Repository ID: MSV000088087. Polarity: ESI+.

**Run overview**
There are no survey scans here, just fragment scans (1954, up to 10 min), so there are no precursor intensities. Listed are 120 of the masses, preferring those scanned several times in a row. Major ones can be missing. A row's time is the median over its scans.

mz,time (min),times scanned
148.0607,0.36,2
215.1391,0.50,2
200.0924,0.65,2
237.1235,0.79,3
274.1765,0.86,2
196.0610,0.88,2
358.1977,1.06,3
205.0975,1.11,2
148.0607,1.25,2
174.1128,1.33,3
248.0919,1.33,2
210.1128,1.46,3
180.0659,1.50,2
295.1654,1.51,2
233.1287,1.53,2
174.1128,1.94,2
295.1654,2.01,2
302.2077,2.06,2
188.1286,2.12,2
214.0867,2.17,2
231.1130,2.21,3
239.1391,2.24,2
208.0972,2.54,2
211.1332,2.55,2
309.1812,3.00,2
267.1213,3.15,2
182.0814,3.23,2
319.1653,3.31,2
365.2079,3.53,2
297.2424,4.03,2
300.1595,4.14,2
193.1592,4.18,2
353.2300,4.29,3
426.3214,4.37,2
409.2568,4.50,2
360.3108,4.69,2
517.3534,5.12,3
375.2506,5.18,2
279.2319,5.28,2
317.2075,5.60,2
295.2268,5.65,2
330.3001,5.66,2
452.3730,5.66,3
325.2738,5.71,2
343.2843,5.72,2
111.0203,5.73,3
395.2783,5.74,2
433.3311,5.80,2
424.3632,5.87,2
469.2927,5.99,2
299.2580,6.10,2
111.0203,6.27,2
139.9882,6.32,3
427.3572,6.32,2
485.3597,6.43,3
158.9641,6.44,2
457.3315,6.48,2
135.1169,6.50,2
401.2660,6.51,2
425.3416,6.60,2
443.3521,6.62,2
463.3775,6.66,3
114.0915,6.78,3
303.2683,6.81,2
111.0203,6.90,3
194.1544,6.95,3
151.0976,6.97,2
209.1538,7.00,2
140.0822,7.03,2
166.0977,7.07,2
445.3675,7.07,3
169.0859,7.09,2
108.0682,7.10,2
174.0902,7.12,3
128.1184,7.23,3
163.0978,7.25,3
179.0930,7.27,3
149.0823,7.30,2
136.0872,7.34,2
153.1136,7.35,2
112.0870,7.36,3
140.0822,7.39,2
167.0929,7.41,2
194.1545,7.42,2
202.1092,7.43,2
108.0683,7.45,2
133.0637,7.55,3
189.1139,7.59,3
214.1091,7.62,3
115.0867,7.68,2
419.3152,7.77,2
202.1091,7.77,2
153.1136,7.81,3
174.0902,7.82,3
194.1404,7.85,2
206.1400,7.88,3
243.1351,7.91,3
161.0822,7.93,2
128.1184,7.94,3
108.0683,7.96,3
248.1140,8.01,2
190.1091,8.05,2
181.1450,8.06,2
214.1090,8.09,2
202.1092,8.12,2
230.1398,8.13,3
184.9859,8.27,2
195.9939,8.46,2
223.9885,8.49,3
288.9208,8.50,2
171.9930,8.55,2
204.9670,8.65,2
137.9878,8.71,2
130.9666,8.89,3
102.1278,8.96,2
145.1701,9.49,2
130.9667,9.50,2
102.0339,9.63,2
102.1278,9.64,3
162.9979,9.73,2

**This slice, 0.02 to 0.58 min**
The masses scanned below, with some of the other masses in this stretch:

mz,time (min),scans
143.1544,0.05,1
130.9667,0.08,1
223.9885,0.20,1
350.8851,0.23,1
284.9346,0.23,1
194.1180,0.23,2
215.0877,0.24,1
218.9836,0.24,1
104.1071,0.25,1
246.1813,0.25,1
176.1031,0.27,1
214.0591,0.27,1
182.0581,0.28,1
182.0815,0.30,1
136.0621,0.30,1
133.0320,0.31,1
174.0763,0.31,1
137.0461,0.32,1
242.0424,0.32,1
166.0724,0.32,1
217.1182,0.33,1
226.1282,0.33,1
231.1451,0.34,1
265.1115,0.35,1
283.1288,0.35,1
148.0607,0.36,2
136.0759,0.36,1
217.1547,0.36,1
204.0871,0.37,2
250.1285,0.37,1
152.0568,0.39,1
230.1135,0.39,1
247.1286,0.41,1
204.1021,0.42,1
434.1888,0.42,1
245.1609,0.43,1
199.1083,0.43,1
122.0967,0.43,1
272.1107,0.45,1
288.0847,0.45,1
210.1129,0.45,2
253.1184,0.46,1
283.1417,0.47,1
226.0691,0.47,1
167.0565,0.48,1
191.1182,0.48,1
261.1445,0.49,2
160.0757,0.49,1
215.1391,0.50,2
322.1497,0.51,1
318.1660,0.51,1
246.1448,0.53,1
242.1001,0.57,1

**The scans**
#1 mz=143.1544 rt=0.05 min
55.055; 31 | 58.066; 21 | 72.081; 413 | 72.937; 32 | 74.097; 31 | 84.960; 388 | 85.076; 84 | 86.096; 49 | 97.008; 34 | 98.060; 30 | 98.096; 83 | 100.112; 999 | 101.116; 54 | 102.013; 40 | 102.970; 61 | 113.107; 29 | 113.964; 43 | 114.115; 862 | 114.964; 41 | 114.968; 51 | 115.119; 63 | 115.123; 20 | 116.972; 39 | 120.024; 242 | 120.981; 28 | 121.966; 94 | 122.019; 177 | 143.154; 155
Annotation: C8H19N2+; most likely C8H18N2 as [M+H]+. No structure assigned.
Peaks: 143.154 C8H19N2+ precursor | 100.112 C6H14N+ | 98.096 C6H12N+ | 86.096 C5H12N+ | 85.076 C4H9N2+ | 72.081 C4H10N+

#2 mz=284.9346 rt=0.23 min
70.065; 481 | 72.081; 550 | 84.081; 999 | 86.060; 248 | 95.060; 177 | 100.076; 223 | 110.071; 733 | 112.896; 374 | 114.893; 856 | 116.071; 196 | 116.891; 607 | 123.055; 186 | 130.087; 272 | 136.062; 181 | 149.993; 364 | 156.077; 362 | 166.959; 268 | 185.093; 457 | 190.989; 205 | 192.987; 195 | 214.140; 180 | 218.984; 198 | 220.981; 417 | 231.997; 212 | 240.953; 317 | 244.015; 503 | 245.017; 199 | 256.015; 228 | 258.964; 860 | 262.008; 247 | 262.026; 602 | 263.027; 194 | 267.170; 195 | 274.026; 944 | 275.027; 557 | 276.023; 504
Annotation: Likely inorganic or metal-containing ion. This scan alone may not settle the call.

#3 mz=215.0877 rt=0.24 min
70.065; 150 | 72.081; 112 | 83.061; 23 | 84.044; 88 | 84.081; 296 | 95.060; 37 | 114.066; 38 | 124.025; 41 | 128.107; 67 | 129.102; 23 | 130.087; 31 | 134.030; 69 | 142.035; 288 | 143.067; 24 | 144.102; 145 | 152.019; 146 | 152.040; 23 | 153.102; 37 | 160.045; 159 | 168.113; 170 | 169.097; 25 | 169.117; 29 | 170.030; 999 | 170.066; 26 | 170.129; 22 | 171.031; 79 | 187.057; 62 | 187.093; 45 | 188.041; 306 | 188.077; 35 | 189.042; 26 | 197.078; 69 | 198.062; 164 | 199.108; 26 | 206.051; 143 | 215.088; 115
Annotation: Neutral losses: NH3 to 198.062, C2H7N to 170.030. No formula scored well. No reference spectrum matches.

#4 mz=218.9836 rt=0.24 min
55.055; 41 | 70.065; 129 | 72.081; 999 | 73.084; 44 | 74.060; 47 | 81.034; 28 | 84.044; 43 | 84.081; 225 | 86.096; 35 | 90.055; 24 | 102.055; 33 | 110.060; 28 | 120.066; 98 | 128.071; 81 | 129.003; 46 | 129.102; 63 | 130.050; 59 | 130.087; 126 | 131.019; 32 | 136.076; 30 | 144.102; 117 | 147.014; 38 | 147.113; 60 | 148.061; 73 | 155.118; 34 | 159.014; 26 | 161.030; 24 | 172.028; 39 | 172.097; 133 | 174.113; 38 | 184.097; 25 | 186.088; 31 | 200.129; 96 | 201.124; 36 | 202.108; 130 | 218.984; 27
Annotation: No formula scored well. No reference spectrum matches.

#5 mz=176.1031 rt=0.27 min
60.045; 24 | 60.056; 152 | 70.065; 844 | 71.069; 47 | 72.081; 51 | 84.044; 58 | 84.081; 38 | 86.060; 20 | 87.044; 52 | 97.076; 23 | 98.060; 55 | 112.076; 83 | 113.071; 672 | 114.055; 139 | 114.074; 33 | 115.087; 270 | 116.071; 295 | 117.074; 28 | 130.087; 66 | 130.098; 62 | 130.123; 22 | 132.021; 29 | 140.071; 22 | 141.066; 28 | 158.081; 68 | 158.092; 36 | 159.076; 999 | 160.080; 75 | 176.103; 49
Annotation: C6H13N3O3, seen as [M+H]+. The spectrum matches Citrulline, C(N)(=O)NCCCC(N)C(=O)O (MSI level 2). No standard was run, so an isomer is possible.
Peaks: 176.103 C6H14N3O3+ precursor | 159.076 C6H11N2O3+ | 141.066 C6H9N2O2+ | 130.098 C5H12N3O+ | 116.071 C5H10NO2+ from *CCCC(N)C(=O)O | 115.087 C5H11N2O+ | 114.055 C5H8NO2+ | 113.071 C5H9N2O+ | 97.076 C5H9N2+ | 86.060 C4H8NO+ | 70.065 C4H8N+

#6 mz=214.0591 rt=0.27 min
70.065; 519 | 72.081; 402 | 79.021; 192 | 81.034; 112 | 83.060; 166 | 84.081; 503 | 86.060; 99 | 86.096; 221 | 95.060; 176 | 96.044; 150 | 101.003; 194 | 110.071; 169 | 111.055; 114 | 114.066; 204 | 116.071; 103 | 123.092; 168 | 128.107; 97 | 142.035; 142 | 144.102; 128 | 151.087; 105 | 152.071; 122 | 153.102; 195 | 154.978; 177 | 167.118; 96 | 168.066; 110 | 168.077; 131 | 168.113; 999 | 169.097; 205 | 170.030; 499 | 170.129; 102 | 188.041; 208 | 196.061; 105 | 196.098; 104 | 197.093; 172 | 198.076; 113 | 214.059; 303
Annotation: Comes out with scan 5, and the two masses fit one molecule, C6H13N3O3, as [M+H]+ there and [M+K]+ here. So this ion is probably C6H13KN3O3+.

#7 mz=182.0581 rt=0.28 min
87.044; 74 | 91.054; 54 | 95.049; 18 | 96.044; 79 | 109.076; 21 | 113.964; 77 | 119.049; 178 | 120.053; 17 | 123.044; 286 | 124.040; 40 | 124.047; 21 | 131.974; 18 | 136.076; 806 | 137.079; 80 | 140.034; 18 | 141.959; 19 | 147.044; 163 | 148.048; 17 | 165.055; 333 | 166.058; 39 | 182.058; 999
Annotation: By mass alone: 124.040 C6H6NO2+, 123.044 C7H7O2+, 91.054 C7H7+, 87.044 C4H7O2+. No formula scored well. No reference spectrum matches.

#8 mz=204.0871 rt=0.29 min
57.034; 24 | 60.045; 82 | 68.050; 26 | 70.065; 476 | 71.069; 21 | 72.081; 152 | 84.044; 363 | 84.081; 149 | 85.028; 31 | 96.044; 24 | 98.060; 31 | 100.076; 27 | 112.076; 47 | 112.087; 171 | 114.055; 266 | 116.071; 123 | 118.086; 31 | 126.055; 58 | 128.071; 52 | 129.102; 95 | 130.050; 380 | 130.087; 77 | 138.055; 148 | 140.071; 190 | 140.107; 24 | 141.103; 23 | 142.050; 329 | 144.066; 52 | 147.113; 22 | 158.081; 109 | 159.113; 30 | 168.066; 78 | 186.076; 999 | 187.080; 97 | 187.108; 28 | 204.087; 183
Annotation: C8H14NO5+; most likely C8H13NO5 as [M+H]+. No structure assigned. Class: Carboxylic acids and derivatives.
Peaks: 204.087 C8H14NO5+ precursor | 186.076 C8H12NO4+ | 168.066 C8H10NO3+ | 158.081 C7H12NO3+ | 144.066 C6H10NO3+ | 142.050 C6H8NO3+ | 140.071 C7H10NO2+ | 138.055 C7H8NO2+ | 130.087 C6H12NO2+ | 130.050 C5H8NO3+ | 128.071 C6H10NO2+ | 126.055 C6H8NO2+ | 116.071 C5H10NO2+ | 114.055 C5H8NO2+ | 112.076 C6H10NO+ | 84.081 C5H10N+ | 84.044 C4H6NO+ | 72.081 C4H10N+ | 70.065 C4H8N+ | 60.045 C2H6NO+

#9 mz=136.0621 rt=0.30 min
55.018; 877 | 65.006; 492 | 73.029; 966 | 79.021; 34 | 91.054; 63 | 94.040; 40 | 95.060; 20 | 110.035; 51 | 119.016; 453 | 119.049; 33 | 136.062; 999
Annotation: Best ion formula, uncertain: C5H6N5+. Much of the strong signal is not assigned to this ion.

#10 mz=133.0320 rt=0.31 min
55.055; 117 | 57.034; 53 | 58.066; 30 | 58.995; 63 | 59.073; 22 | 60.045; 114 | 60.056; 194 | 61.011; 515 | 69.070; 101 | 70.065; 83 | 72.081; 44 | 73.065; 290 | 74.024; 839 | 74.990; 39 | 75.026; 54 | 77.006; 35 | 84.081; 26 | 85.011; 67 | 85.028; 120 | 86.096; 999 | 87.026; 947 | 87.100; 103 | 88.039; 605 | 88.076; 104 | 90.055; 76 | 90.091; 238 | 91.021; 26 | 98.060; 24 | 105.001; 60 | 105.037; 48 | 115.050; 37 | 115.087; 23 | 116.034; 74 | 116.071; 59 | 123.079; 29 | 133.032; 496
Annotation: Neutral losses: CH2O2 to 87.026, CH4S to 85.028. By mass alone: 85.028 C4H5O2+, 73.065 C4H9O+, 69.070 C5H9+, 60.045 C2H6NO+, 57.034 C3H5O+, 55.055 C4H7+. No formula scored well. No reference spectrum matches.

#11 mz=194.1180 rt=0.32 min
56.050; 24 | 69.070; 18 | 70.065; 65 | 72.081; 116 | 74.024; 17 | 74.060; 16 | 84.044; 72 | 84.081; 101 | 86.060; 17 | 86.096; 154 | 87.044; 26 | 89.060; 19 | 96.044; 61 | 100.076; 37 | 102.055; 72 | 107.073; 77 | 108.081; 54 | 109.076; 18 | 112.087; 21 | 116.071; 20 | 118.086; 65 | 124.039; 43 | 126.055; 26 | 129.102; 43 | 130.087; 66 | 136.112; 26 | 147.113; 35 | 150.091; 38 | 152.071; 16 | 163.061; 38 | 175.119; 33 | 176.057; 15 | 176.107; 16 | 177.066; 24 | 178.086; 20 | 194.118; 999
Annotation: C11H16NO2+; most likely C11H15NO2 as [M+H]+. No structure assigned.
Peaks: 194.118 C11H16NO2+ precursor | 178.086 C10H12NO2+ | 176.107 C11H14NO+ | 152.071 C8H10NO2+ | 150.091 C9H12NO+ | 136.112 C9H14N+ | 130.087 C6H12NO2+ | 126.055 C6H8NO2+ | 124.039 C6H6NO2+ | 118.086 C5H12NO2+ | 116.071 C5H10NO2+ | 108.081 C7H10N+ | 107.073 C7H9N+• | 102.055 C4H8NO2+ | 100.076 C5H10NO+ | 96.044 C5H6NO+ | 87.044 C4H7O2+ | 86.096 C5H12N+ | 86.060 C4H8NO+ | 84.081 C5H10N+ | 84.044 C4H6NO+ | 74.060 C3H8NO+ | 74.024 C2H4NO2+ | 72.081 C4H10N+ | 70.065 C4H8N+ | 69.070 C5H9+ | 56.050 C3H6N+

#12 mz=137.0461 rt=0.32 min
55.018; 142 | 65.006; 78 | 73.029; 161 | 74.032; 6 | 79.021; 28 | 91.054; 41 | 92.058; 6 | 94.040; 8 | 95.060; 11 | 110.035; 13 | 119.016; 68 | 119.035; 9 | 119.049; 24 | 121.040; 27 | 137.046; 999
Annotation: C5H5N4O+; most likely C5H4N4O as [M+H]+. No structure assigned.

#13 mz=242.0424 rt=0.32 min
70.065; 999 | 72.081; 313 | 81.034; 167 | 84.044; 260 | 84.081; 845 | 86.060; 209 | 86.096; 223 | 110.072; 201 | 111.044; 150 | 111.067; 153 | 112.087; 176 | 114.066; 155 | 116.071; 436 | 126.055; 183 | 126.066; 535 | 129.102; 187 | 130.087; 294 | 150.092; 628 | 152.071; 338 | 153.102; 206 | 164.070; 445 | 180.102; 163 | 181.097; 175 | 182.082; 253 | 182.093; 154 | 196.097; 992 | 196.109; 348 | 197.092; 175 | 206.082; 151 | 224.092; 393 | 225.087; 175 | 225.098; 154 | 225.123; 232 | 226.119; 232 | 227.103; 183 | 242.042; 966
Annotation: Comes out with scan 8, and together they fit one molecule, C8H13NO5, as [M+H]+ there and [M+K]+ here. That would make the ion C8H13KNO5+.

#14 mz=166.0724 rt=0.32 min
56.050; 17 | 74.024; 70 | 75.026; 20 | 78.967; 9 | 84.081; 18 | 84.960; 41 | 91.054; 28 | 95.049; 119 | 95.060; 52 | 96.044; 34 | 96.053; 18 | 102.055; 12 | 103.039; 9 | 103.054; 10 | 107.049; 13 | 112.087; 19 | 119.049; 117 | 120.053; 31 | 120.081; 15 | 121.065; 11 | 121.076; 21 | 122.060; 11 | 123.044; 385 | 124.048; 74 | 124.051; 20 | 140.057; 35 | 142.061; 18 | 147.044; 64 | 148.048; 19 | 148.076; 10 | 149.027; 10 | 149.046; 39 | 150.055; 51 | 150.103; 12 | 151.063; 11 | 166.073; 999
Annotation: Best ion formula, uncertain: C6H8N5O+.

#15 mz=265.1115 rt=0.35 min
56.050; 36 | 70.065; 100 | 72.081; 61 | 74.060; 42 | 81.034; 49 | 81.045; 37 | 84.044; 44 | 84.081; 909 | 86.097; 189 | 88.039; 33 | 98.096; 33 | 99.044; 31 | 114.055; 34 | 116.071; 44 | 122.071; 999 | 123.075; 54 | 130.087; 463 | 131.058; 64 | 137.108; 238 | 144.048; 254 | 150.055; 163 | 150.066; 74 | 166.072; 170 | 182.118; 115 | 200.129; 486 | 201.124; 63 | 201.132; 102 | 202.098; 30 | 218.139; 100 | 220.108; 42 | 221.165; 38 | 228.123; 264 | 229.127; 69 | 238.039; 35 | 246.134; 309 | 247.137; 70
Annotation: Best ion formula, uncertain: C12H17N4OS+. Class: Diazines.
Peaks: 150.066 C7H8N3O+ | 144.048 C6H10NOS+ | 137.108 C8H13N2+ | 122.071 C6H8N3+ | 86.097 C5H12N+ | 84.081 C5H10N+ | 84.044 C4H6NO+ | 81.034 C5H5O+ | 74.060 C3H8NO+ | 72.081 C4H10N+ | 70.065 C4H8N+

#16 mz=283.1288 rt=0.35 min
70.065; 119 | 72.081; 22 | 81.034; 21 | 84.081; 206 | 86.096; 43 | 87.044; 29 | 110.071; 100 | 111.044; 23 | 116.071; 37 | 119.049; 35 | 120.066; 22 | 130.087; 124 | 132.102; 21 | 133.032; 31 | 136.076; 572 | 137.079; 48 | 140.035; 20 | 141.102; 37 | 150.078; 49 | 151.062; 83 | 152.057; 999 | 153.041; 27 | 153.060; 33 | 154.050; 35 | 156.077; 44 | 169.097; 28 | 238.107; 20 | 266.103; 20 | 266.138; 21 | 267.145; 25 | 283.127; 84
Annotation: Best ion formula, uncertain: C13H19N2O5+.

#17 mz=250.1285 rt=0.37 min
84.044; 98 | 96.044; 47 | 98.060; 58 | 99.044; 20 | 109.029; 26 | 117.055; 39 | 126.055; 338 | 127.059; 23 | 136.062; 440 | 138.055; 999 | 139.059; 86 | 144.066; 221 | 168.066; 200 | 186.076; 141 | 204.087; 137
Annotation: [M+H]+ of C10H19NO6; best candidate, uncertain: CCOC1OC(CO)C(O)C(O)C1NC(C)=O. Class: Organooxygen compounds.
Ranked candidates for C10H19NO6 [M+H]+: CCOC1OC(CO)C(O)C(O)C1NC(C)=O: 65% | other: 35%
Peaks: 204.087 C8H14NO5+ | 186.076 C8H12NO4+ | 168.066 C8H10NO3+ | 144.066 C6H10NO3+ | 138.055 C7H8NO2+ | 126.055 C6H8NO2+ | 98.060 C5H8NO+ | 96.044 C5H6NO+ | 84.044 C4H6NO+

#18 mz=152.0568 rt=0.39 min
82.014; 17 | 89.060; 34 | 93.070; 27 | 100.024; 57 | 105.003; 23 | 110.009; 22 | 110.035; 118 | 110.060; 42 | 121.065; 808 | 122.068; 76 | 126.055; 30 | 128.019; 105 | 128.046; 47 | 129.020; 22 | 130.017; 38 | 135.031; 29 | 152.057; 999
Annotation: Ion formula C5H6N5O+; adduct and structure open.

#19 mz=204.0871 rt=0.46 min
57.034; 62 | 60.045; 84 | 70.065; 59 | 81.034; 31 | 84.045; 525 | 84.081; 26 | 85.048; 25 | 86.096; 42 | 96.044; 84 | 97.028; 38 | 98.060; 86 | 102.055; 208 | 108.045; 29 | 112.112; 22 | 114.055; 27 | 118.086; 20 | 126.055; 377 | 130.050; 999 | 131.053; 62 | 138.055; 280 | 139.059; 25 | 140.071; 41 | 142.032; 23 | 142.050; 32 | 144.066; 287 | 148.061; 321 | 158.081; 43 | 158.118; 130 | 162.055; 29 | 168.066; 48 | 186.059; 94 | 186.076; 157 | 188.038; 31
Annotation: [M+H]+ of C8H13NO5; a weak lead is 2-(propanoylamino)pentanedioic acid, CCC(=O)NC(CCC(=O)O)C(=O)O or something close to it. Class: Carboxylic acids and derivatives.
Ranked candidates for C8H13NO5 [M+H]+: 2-(propanoylamino)pentanedioic acid, CCC(=O)NC(CCC(=O)O)C(=O)O: 41% | other: 59%
Peaks: 186.076 C8H12NO4+ | 168.066 C8H10NO3+ | 158.081 C7H12NO3+ | 148.061 C5H10NO4+ | 144.066 C6H10NO3+ | 140.071 C7H10NO2+ | 138.055 C7H8NO2+ | 130.050 C5H8NO3+ | 126.055 C6H8NO2+ | 102.055 C4H8NO2+ | 98.060 C5H8NO+ | 96.044 C5H6NO+ | 86.096 C5H12N+ | 84.045 C4H6NO+ | 70.065 C4H8N+ | 60.045 C2H6NO+ | 57.034 C3H5O+

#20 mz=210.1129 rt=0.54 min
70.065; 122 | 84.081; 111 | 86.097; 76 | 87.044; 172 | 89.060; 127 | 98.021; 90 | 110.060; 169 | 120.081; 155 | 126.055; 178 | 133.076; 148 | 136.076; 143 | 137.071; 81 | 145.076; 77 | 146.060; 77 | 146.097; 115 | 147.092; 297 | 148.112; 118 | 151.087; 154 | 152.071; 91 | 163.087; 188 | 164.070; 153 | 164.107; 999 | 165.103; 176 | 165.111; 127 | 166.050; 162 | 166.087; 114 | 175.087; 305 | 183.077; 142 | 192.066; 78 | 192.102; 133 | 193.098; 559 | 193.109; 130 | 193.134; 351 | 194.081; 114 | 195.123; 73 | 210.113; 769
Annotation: C11H16NO3+; most likely C11H15NO3 as [M+H]+. No structure assigned.
Ranked candidates for C11H15NO3 [M+H]+: p-Lactophenetide, CCOc1ccc(NC(=O)C(C)O)cc1: 25% | other: 75%
Peaks: 210.113 C11H16NO3+ precursor | 194.081 C10H12NO3+ | 192.102 C11H14NO2+ | 166.087 C9H12NO2+ | 166.050 C8H8NO3+ | 164.107 C10H14NO+ | 164.070 C9H10NO2+ | 152.071 C8H10NO2+ | 148.112 C10H14N+ | 146.097 C10H12N+ | 146.060 C9H8NO+ | 136.076 C8H10NO+ | 126.055 C6H8NO2+ | 120.081 C8H10N+ | 110.060 C6H8NO+ | 87.044 C4H7O2+ | 86.097 C5H12N+ | 84.081 C5H10N+ | 70.065 C4H8N+

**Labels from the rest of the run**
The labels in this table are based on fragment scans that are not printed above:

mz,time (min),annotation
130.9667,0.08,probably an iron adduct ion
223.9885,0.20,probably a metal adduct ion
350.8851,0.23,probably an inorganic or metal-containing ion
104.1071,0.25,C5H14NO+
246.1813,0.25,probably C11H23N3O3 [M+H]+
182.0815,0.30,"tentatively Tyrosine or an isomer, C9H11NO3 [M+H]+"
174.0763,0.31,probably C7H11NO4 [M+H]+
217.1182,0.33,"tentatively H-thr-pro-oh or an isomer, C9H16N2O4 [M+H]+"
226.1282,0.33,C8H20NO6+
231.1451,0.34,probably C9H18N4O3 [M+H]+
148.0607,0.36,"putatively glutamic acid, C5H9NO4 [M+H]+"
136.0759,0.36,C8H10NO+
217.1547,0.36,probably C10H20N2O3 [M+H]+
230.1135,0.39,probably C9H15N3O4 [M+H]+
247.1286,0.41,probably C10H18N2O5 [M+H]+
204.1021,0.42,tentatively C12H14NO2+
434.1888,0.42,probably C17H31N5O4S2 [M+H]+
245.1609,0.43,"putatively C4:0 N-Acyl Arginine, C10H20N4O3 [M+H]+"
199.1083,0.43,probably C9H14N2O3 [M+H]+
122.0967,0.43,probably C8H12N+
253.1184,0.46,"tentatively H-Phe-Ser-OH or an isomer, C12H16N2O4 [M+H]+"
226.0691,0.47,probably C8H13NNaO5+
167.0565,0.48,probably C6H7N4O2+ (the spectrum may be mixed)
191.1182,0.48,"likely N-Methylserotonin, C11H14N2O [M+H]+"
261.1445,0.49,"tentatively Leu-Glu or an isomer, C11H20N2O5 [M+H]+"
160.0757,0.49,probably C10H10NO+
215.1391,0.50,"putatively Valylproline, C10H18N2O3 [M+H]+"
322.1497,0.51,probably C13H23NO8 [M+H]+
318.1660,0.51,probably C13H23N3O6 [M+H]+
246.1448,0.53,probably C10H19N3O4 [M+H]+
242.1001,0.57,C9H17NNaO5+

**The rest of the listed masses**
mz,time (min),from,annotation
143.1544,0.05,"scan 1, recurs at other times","probably C8H18N2 [M+H]+ (perhaps background, or a peak's tail)"
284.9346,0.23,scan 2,probably an inorganic or metal-containing ion
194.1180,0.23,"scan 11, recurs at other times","probably C11H15NO2 [M+H]+ (perhaps background, or a peak's tail)"
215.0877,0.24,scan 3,not assigned
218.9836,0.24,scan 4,not assigned
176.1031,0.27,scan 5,"putatively Citrulline, C6H13N3O3 [M+H]+"
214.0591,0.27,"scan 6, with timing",probably [M+K]+ of the molecule that gives 176.1031 (putatively Citrulline)
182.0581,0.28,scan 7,not assigned
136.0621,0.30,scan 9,tentatively C5H6N5+ (the spectrum may be mixed)
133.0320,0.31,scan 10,not assigned
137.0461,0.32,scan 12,probably C5H4N4O [M+H]+
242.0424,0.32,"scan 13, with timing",probably [M+K]+ of the molecule that gives 204.0871 (tentatively 2-(propanoylamino)pentanedioic acid or an isomer)
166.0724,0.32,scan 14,tentatively C6H8N5O+
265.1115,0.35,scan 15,tentatively C12H17N4OS+
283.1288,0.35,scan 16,tentatively C13H19N2O5+
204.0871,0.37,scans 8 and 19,"tentatively 2-(propanoylamino)pentanedioic acid or an isomer, C8H13NO5 [M+H]+"
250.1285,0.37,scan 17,"tentatively CCOC1OC(CO)C(O)C(O)C1NC(C)=O, C10H19NO6 [M+H]+"
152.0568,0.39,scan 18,probably C5H6N5O+
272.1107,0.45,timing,probably [M+Na]+ of the molecule that gives 250.1285 (tentatively CCOC1OC(CO)C(O)C(O)C1NC(C)=O)
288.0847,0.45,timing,probably [M+K]+ of the molecule that gives 250.1285 (tentatively CCOC1OC(CO)C(O)C(O)C1NC(C)=O)
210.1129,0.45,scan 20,probably C11H15NO3 [M+H]+
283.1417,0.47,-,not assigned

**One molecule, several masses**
- At 0.27 min, 2 masses probably come from one molecule, putatively Citrulline (C6H13N3O3): 176.1031 [M+H]+ and 214.0591 [M+K]+.
- At 0.37 min, 2 masses probably come from one molecule, tentatively 2-(propanoylamino)pentanedioic acid or an isomer (C8H13NO5): 204.0871 [M+H]+ and 242.0424 [M+K]+.
- At 0.37 min, 3 masses probably come from one molecule, tentatively CCOC1OC(CO)C(O)C(O)C1NC(C)=O (C10H19NO6): 250.1285 [M+H]+, 272.1107 [M+Na]+ and 288.0847 [M+K]+.